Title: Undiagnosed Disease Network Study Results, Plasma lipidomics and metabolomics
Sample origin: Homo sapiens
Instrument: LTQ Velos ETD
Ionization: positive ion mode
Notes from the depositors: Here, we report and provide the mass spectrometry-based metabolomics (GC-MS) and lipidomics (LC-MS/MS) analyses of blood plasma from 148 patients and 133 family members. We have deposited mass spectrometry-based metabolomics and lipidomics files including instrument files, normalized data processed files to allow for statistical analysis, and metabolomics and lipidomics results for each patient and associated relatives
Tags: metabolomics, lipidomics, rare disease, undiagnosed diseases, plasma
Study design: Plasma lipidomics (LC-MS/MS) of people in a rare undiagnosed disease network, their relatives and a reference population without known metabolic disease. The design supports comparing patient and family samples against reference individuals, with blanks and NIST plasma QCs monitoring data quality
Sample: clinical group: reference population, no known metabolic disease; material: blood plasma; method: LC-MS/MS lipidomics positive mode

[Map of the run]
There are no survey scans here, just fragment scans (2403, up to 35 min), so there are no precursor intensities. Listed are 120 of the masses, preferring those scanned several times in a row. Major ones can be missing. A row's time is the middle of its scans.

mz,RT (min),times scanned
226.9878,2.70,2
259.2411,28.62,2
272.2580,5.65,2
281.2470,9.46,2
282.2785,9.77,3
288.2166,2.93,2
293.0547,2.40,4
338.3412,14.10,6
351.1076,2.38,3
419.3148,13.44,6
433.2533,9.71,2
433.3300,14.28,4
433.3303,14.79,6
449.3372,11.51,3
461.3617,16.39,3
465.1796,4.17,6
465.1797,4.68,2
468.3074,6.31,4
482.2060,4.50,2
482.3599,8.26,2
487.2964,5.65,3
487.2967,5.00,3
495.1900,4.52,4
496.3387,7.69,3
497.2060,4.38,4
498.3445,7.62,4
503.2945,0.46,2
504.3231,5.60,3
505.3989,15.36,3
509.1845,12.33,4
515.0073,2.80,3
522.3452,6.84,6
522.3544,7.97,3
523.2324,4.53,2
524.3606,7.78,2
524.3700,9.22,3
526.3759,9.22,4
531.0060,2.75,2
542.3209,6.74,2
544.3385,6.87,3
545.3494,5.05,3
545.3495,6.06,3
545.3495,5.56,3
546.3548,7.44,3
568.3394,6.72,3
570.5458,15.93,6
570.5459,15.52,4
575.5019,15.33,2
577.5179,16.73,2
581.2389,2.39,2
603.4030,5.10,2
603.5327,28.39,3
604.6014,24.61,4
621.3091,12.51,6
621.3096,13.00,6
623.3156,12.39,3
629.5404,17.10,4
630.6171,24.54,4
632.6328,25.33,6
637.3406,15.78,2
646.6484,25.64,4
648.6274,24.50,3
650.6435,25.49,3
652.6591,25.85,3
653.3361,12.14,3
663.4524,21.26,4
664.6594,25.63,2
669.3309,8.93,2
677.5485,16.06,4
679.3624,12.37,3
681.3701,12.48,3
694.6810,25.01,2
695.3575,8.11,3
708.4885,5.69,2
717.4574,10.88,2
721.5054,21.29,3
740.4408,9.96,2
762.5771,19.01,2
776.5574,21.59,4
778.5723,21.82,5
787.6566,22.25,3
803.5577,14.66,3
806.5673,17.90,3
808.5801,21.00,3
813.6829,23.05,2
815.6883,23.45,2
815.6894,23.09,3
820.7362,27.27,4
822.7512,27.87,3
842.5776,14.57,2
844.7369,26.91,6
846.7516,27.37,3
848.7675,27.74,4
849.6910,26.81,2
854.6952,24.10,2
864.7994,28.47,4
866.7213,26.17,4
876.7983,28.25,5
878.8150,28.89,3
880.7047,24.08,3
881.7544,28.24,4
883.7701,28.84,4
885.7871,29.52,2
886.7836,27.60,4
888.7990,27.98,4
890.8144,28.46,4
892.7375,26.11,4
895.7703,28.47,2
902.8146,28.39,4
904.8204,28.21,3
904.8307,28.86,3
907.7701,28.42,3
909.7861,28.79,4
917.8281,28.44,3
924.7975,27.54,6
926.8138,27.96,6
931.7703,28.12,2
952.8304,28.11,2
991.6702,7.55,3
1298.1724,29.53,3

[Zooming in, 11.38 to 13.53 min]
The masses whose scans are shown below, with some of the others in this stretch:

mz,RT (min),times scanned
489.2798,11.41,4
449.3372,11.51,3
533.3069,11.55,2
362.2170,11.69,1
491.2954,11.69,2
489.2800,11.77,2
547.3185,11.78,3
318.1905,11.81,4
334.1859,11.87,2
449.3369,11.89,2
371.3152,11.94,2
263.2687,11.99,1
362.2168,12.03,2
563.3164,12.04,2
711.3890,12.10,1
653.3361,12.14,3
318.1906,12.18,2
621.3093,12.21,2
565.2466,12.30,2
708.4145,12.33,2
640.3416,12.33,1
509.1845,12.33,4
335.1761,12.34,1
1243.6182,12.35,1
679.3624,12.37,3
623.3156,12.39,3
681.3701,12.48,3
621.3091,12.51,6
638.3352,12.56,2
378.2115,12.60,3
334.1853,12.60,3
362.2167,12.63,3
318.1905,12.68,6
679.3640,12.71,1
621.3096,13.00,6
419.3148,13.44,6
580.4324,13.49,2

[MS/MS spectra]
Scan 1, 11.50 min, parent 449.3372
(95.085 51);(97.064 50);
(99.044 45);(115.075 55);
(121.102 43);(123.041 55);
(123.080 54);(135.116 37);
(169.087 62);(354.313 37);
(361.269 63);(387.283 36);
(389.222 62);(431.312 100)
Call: Ion formula probably C26H45N2O4+. A better scan would help confirm this.

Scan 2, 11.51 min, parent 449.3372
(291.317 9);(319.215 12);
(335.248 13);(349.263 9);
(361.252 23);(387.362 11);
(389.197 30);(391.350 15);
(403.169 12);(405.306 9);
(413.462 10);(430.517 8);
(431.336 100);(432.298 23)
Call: Ion formula probably C26H45N2O4+. A better scan would help confirm this.

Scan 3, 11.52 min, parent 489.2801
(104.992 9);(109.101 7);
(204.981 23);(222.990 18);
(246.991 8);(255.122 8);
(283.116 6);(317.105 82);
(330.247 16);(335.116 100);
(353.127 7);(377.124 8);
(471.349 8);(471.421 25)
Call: Low-mass fragments fit 109.101 C8H13+. No confident formula. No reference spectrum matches.

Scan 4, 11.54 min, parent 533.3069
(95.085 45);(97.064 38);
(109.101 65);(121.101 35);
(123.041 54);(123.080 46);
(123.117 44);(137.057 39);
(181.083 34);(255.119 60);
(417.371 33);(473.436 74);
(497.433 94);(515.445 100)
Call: Ion formula probably C28H46NaO8+. Confidence 0.54.
Peaks:
  95.085 = C7H11+
  97.064 = C6H9O+
  109.101 = C8H13+
  121.101 = C9H13+
  123.041 = C5H8NaO2+
  123.080 = C8H11O+
  123.117 = C9H15+
  137.057 = C6H10NaO2+
  181.083 = C8H14NaO3+
  255.119 = C11H20NaO5+

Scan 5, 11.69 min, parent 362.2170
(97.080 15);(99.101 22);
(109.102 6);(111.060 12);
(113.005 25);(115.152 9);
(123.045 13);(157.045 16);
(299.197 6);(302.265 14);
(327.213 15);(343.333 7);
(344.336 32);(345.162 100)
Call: Composition C17H32NO7+; not identified further. A better scan would help confirm this. Some main peaks are unassigned, so the spectrum may be mixed.

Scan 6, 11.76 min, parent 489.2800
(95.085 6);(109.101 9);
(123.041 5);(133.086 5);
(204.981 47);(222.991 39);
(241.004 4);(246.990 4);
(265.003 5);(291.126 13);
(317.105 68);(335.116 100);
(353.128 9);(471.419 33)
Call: Low-mass fragments fit 133.086 C6H13O3+, 109.101 C8H13+, 95.085 C7H11+. No confident formula. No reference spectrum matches.

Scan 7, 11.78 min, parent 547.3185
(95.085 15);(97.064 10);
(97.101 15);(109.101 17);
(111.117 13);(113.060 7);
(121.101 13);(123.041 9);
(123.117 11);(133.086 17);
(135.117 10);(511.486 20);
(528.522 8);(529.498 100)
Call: Low-mass fragments fit 135.117 C10H15+, 133.086 C6H13O3+, 123.117 C9H15+, 121.101 C9H13+, 113.060 C6H9O2+, 111.117 C8H15+, 109.101 C8H13+, 97.101 C7H13+, 95.085 C7H11+. No confident formula. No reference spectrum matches.

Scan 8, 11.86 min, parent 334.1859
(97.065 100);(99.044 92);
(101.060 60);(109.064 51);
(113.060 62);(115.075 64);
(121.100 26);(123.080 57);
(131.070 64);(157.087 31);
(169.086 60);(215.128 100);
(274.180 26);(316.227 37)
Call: Ion formula probably C15H28NO7+. The call may need more than this one scan. Confidence 0.79.
Peaks:
  97.065 = C6H9O+
  99.044 = C5H7O2+
  101.060 = C5H9O2+
  109.064 = C7H9O+
  113.060 = C6H9O2+
  115.075 = C6H11O2+
  121.100 = C9H13+
  123.080 = C8H11O+
  131.070 = C6H11O3+
  169.086 = C9H13O3+ loss of C6H15NO4
  215.128 = C11H19O4+ loss of C4H9NO3

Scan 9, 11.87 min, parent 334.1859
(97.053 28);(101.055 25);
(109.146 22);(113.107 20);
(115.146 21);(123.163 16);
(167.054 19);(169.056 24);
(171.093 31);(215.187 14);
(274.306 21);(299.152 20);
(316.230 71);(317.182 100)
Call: Low-mass fragments fit 113.107 C6H13N2+. No confident formula. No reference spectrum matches.

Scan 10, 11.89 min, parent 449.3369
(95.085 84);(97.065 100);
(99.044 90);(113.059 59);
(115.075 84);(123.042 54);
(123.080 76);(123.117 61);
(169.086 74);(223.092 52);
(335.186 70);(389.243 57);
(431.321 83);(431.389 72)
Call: Ion formula probably C26H45N2O4+.

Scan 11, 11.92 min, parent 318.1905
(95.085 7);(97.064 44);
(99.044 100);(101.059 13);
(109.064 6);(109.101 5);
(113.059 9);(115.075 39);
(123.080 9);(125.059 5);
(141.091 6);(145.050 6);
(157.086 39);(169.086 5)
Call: C15H28NO6+; most likely C15H24O6 as [M+NH4]+. No structure assigned. Confidence 0.87.
Peaks:
  95.085 = C7H11+
  97.064 = C6H9O+
  99.044 = C5H7O2+
  101.059 = C5H9O2+
  109.064 = C7H9O+
  109.101 = C8H13+
  113.059 = C6H9O2+
  115.075 = C6H11O2+
  123.080 = C8H11O+ loss of C7H17NO5
  125.059 = C7H9O2+ loss of C8H19NO4
  141.091 = C8H13O2+ loss of C7H15NO4
  145.050 = C6H9O4+ loss of C9H19NO2
  157.086 = C8H13O3+ loss of C7H15NO3
  169.086 = C9H13O3+ loss of C6H15NO3
Candidates for C15H24O6 [M+NH4]+, with the chance of each:
  CC=COC1C(C2COC(C)(C)O2)OC2OC(C)(C)OC21, p=11%
  none of these, p=89%

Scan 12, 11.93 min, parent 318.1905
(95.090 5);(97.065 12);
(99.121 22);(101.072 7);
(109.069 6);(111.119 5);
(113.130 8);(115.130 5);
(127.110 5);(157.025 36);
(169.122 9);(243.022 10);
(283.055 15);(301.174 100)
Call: Composition C15H28NO6+; not identified further. A better scan would help confirm this. Some main peaks are unassigned, so the spectrum may be mixed.

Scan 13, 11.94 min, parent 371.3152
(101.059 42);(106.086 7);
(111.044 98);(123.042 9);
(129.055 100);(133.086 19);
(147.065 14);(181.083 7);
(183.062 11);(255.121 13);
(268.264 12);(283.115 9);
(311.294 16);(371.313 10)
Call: Tentatively Di(2-ethylhexyl) adipate, CCCCC(CC)COC(=O)CCCCC(=O)OCC(CC)CCCC (C22H42O4, [M+H]+). Confidence 0.66. Likely class: Fatty Acyls.
Peaks:
  101.059 = C5H9O2+
  111.044 = C6H7O2+
  129.055 = C6H9O3+
  147.065 = C6H11O4+
  311.294 = C20H39O2+ loss of C2H4O2
  371.313 = C22H43O4+ precursor
Candidates for C22H42O4 [M+H]+, with the chance of each:
  Di(2-ethylhexyl) adipate, CCCCC(CC)COC(=O)CCCCC(=O)OCC(CC)CCCC, p=66%
  Dioctyl adipate, CCCCCCCCOC(=O)CCCCC(=O)OCCCCCCCC, p=11%
  none of these, p=23%

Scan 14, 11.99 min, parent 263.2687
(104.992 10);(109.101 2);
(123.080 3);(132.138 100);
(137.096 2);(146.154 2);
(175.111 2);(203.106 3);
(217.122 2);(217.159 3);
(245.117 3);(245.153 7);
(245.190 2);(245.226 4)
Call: Ion formula probably C14H35N2O2+. Confidence 0.74.
Peaks:
  132.138 = C7H18NO+ loss of C7H17NO

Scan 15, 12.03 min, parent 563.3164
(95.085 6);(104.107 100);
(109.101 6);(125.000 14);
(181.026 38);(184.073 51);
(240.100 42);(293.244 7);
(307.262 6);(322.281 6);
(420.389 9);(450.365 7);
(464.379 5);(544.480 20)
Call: Low-mass fragments fit 109.101 C8H13+, 104.107 C5H14NO+, 95.085 C7H11+. No confident formula. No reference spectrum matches.

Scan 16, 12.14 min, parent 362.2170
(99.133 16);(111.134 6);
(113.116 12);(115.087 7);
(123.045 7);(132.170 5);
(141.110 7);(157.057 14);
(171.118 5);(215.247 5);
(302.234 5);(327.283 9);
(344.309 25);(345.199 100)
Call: Composition C17H32NO7+; not identified further. A better scan would help confirm this.

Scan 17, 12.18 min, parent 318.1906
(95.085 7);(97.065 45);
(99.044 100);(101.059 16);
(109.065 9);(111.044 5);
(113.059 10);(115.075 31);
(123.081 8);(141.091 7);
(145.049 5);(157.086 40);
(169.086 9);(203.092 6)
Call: C15H28NO6+; most likely C15H24O6 as [M+NH4]+. No structure assigned. Confidence 0.87.
Peaks:
  95.085 = C7H11+
  97.065 = C6H9O+
  99.044 = C5H7O2+
  101.059 = C5H9O2+
  109.065 = C7H9O+
  111.044 = C6H7O2+
  113.059 = C6H9O2+
  115.075 = C6H11O2+
  123.081 = C8H11O+ loss of C7H17NO5
  141.091 = C8H13O2+ loss of C7H15NO4
  145.049 = C6H9O4+ loss of C9H19NO2
  157.086 = C8H13O3+ loss of C7H15NO3
  169.086 = C9H13O3+ loss of C6H15NO3
  203.092 = C9H15O5+ loss of C6H13NO
Candidates for C15H24O6 [M+NH4]+, with the chance of each:
  CC=COC1C(C2COC(C)(C)O2)OC2OC(C)(C)OC21, p=11%
  none of these, p=89%

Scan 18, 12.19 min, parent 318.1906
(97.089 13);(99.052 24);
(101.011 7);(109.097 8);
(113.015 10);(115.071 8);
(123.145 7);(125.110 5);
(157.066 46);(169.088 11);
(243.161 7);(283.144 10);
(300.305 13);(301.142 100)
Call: Composition C15H28NO6+; not identified further. A better scan would help confirm this. Some main peaks are unassigned, so the spectrum may be mixed.

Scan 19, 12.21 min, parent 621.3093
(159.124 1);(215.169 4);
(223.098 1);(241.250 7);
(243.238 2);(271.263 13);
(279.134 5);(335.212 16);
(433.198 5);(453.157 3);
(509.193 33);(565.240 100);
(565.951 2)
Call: Composition C33H51O7P2+; not identified further. A better scan would help confirm this. Some main peaks are unassigned, so the spectrum may be mixed.

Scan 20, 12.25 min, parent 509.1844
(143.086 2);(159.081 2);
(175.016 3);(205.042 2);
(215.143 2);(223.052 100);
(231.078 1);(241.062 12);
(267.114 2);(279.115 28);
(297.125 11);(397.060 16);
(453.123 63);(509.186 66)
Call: Reads as metal adduct ion. Confidence 0.66.

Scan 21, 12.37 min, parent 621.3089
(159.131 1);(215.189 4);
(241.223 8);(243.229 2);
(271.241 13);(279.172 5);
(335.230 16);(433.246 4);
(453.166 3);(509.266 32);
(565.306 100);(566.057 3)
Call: Composition C33H51O7P2+; not identified further. A better scan would help confirm this. Some main peaks are unassigned, so the spectrum may be mixed.

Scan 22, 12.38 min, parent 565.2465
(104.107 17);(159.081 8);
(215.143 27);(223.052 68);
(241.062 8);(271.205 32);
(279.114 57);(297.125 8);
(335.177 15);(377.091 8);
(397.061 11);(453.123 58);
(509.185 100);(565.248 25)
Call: Ion formula probably C29H43O7P2+. Confidence 0.58.
Peaks:
  159.081 = C11H11O+
  215.143 = C15H19O+
  223.052 = C11H12O3P+
  241.062 = C11H14O4P+
  271.205 = C19H27O+
  279.114 = C15H20O3P+
  297.125 = C15H22O4P+
  335.177 = C19H28O3P+
  377.091 = C15H23O7P2+ loss of C14H20
  397.061 = C17H19O7P2+ loss of C12H24
  453.123 = C21H27O7P2+ loss of C8H16
  509.185 = C25H35O7P2+ loss of C4H8
  565.248 = C29H43O7P2+ precursor

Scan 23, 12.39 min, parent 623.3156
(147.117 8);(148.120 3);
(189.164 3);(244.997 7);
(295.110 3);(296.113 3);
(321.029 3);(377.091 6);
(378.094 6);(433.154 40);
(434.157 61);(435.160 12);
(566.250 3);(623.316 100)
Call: Ion formula probably C33H51O7P2+. The selected precursor is its M+2 isotope peak.

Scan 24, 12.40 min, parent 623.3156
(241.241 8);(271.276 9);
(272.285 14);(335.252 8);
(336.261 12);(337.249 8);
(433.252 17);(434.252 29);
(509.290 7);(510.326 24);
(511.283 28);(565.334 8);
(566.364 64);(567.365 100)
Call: Ion formula probably C33H51O7P2+. The selected precursor is its M+2 isotope peak.

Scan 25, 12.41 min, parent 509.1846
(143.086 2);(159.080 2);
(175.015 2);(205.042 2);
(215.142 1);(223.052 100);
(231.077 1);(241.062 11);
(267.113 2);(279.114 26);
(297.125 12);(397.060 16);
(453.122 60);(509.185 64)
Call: Reads as metal adduct ion. Confidence 0.66.

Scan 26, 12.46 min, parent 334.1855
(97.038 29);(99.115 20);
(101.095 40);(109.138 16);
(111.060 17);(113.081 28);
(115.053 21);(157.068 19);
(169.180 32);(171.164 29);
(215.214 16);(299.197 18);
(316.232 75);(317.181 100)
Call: Composition C15H28NO7+; not identified further. A better scan would help confirm this.

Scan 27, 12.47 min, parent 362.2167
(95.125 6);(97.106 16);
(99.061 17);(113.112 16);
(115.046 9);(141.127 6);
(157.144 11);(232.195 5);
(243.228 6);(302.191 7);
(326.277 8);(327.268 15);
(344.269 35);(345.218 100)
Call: Composition C17H32NO7+; not identified further. A better scan would help confirm this. Some main peaks are unassigned, so the spectrum may be mixed.

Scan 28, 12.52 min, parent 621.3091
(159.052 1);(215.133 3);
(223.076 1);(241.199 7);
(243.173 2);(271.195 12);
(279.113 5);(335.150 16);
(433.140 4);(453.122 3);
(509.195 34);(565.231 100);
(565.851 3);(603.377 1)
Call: Composition C33H51O7P2+; not identified further. A better scan would help confirm this. Some main peaks are unassigned, so the spectrum may be mixed.

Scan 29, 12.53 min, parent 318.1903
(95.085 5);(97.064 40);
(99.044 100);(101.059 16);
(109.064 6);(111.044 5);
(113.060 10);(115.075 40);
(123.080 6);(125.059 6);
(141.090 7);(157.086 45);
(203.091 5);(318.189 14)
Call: C15H28NO6+; most likely C15H24O6 as [M+NH4]+. No structure assigned. Confidence 0.88.
Peaks:
  95.085 = C7H11+
  97.064 = C6H9O+
  99.044 = C5H7O2+
  101.059 = C5H9O2+
  109.064 = C7H9O+
  111.044 = C6H7O2+
  113.060 = C6H9O2+
  115.075 = C6H11O2+
  123.080 = C8H11O+ loss of C7H17NO5
  125.059 = C7H9O2+ loss of C8H19NO4
  141.090 = C8H13O2+ loss of C7H15NO4
  157.086 = C8H13O3+ loss of C7H15NO3
  203.091 = C9H15O5+ loss of C6H13NO
  318.189 = C15H28NO6+ precursor
Candidates for C15H24O6 [M+NH4]+, with the chance of each:
  CC=COC1C(C2COC(C)(C)O2)OC2OC(C)(C)OC21, p=11%
  none of these, p=89%

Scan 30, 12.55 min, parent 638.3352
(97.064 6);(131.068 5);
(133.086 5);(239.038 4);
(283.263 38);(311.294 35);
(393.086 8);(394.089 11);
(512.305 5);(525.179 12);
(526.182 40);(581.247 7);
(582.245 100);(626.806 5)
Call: Ion formula probably C33H54NO7P2+. Another ion of the same compound would help confirm this.

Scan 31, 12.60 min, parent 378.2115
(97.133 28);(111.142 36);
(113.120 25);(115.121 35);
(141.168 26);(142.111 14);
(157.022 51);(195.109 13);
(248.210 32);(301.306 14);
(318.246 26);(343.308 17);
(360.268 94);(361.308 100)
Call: Ion formula probably C17H32NO8+. A better scan would help confirm this.

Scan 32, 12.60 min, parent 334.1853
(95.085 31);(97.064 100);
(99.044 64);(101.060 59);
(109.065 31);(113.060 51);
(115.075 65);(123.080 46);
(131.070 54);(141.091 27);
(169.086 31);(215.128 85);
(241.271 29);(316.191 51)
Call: Composition C15H28NO7+; not identified further. A better scan would help confirm this. Confidence 0.94.
Peaks:
  95.085 = C7H11+
  97.064 = C6H9O+
  99.044 = C5H7O2+
  101.060 = C5H9O2+
  109.065 = C7H9O+
  113.060 = C6H9O2+
  115.075 = C6H11O2+
  123.080 = C8H11O+
  131.070 = C6H11O3+
  141.091 = C8H13O2+ loss of C7H15NO5
  169.086 = C9H13O3+ loss of C6H15NO4
  215.128 = C11H19O4+ loss of C4H9NO3

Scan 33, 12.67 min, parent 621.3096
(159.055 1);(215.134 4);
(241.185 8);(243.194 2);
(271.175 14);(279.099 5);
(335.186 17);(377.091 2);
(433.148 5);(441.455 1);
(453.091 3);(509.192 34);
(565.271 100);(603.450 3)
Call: Composition C33H51O7P2+; not identified further. A better scan would help confirm this. Some main peaks are unassigned, so the spectrum may be mixed.

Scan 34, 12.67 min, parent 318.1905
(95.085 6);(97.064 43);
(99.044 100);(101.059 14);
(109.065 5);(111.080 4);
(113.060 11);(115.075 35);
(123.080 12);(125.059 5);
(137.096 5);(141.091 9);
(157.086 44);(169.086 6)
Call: C15H28NO6+; most likely C15H24O6 as [M+NH4]+. No structure assigned. Confidence 0.88.
Peaks:
  95.085 = C7H11+
  97.064 = C6H9O+
  99.044 = C5H7O2+
  101.059 = C5H9O2+
  109.065 = C7H9O+
  111.080 = C7H11O+
  113.060 = C6H9O2+
  115.075 = C6H11O2+
  123.080 = C8H11O+ loss of C7H17NO5
  125.059 = C7H9O2+ loss of C8H19NO4
  137.096 = C9H13O+ loss of C6H15NO5
  141.091 = C8H13O2+ loss of C7H15NO4
  157.086 = C8H13O3+ loss of C7H15NO3
  169.086 = C9H13O3+ loss of C6H15NO3
Candidates for C15H24O6 [M+NH4]+, with the chance of each:
  CC=COC1C(C2COC(C)(C)O2)OC2OC(C)(C)OC21, p=11%
  none of these, p=89%

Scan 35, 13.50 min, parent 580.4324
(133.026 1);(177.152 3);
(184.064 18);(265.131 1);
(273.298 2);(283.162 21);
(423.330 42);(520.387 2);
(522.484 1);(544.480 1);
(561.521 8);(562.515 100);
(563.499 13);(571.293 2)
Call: Ion formula probably C30H63NO7P+. Some main peaks are unassigned, so the spectrum may be mixed.

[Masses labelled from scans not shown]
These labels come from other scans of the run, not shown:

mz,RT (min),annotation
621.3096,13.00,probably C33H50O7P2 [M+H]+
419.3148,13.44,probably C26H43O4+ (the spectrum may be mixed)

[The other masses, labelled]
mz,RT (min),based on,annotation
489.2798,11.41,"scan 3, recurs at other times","unknown (perhaps background, or a peak's tail)"
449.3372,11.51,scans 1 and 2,tentatively C26H45N2O4+
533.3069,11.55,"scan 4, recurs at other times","tentatively C28H46NaO8+ (perhaps background, or a peak's tail)"
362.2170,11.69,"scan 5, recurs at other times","probably C17H32NO7+ (the spectrum may be mixed) (perhaps background, or a peak's tail)"
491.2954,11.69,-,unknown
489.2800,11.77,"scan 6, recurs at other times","unknown (perhaps background, or a peak's tail)"
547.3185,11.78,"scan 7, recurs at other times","unknown (perhaps background, or a peak's tail)"
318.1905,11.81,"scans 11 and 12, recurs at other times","probably C15H24O6 [M+NH4]+ (perhaps background, or a peak's tail)"
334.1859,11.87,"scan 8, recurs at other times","tentatively C15H28NO7+ (perhaps background, or a peak's tail)"
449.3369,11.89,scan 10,tentatively C26H45N2O4+
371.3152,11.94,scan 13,"tentatively Di(2-ethylhexyl) adipate, C22H42O4 [M+H]+, usually a lab contaminant"
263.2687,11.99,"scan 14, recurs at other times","tentatively C14H35N2O2+ (perhaps background, or a peak's tail)"
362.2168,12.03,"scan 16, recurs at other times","probably C17H32NO7+ (perhaps background, or a peak's tail)"
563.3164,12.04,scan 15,unknown
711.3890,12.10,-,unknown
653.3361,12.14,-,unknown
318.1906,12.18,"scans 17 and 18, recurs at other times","probably C15H24O6 [M+NH4]+ (perhaps background, or a peak's tail)"
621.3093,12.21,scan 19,probably C33H51O7P2+ (the spectrum may be mixed)
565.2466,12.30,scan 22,tentatively C29H43O7P2+
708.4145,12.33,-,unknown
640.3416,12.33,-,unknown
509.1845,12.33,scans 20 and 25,probably a metal adduct ion
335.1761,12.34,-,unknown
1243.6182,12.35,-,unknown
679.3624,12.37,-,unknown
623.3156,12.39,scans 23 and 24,perhaps an isotope peak of C33H51O7P2+
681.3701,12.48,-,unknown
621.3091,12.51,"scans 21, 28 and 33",probably C33H51O7P2+ (the spectrum may be mixed)
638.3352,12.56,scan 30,tentatively C33H54NO7P2+
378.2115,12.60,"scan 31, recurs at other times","tentatively C17H32NO8+ (perhaps background, or a peak's tail)"
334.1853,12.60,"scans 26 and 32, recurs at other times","probably C15H28NO7+ (perhaps background, or a peak's tail)"
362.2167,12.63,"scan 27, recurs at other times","probably C17H32NO7+ (the spectrum may be mixed) (perhaps background, or a peak's tail)"
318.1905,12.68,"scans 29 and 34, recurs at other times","probably C15H24O6 [M+NH4]+ (perhaps background, or a peak's tail)"
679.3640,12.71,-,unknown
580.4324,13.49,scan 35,tentatively C30H63NO7P+ (the spectrum may be mixed)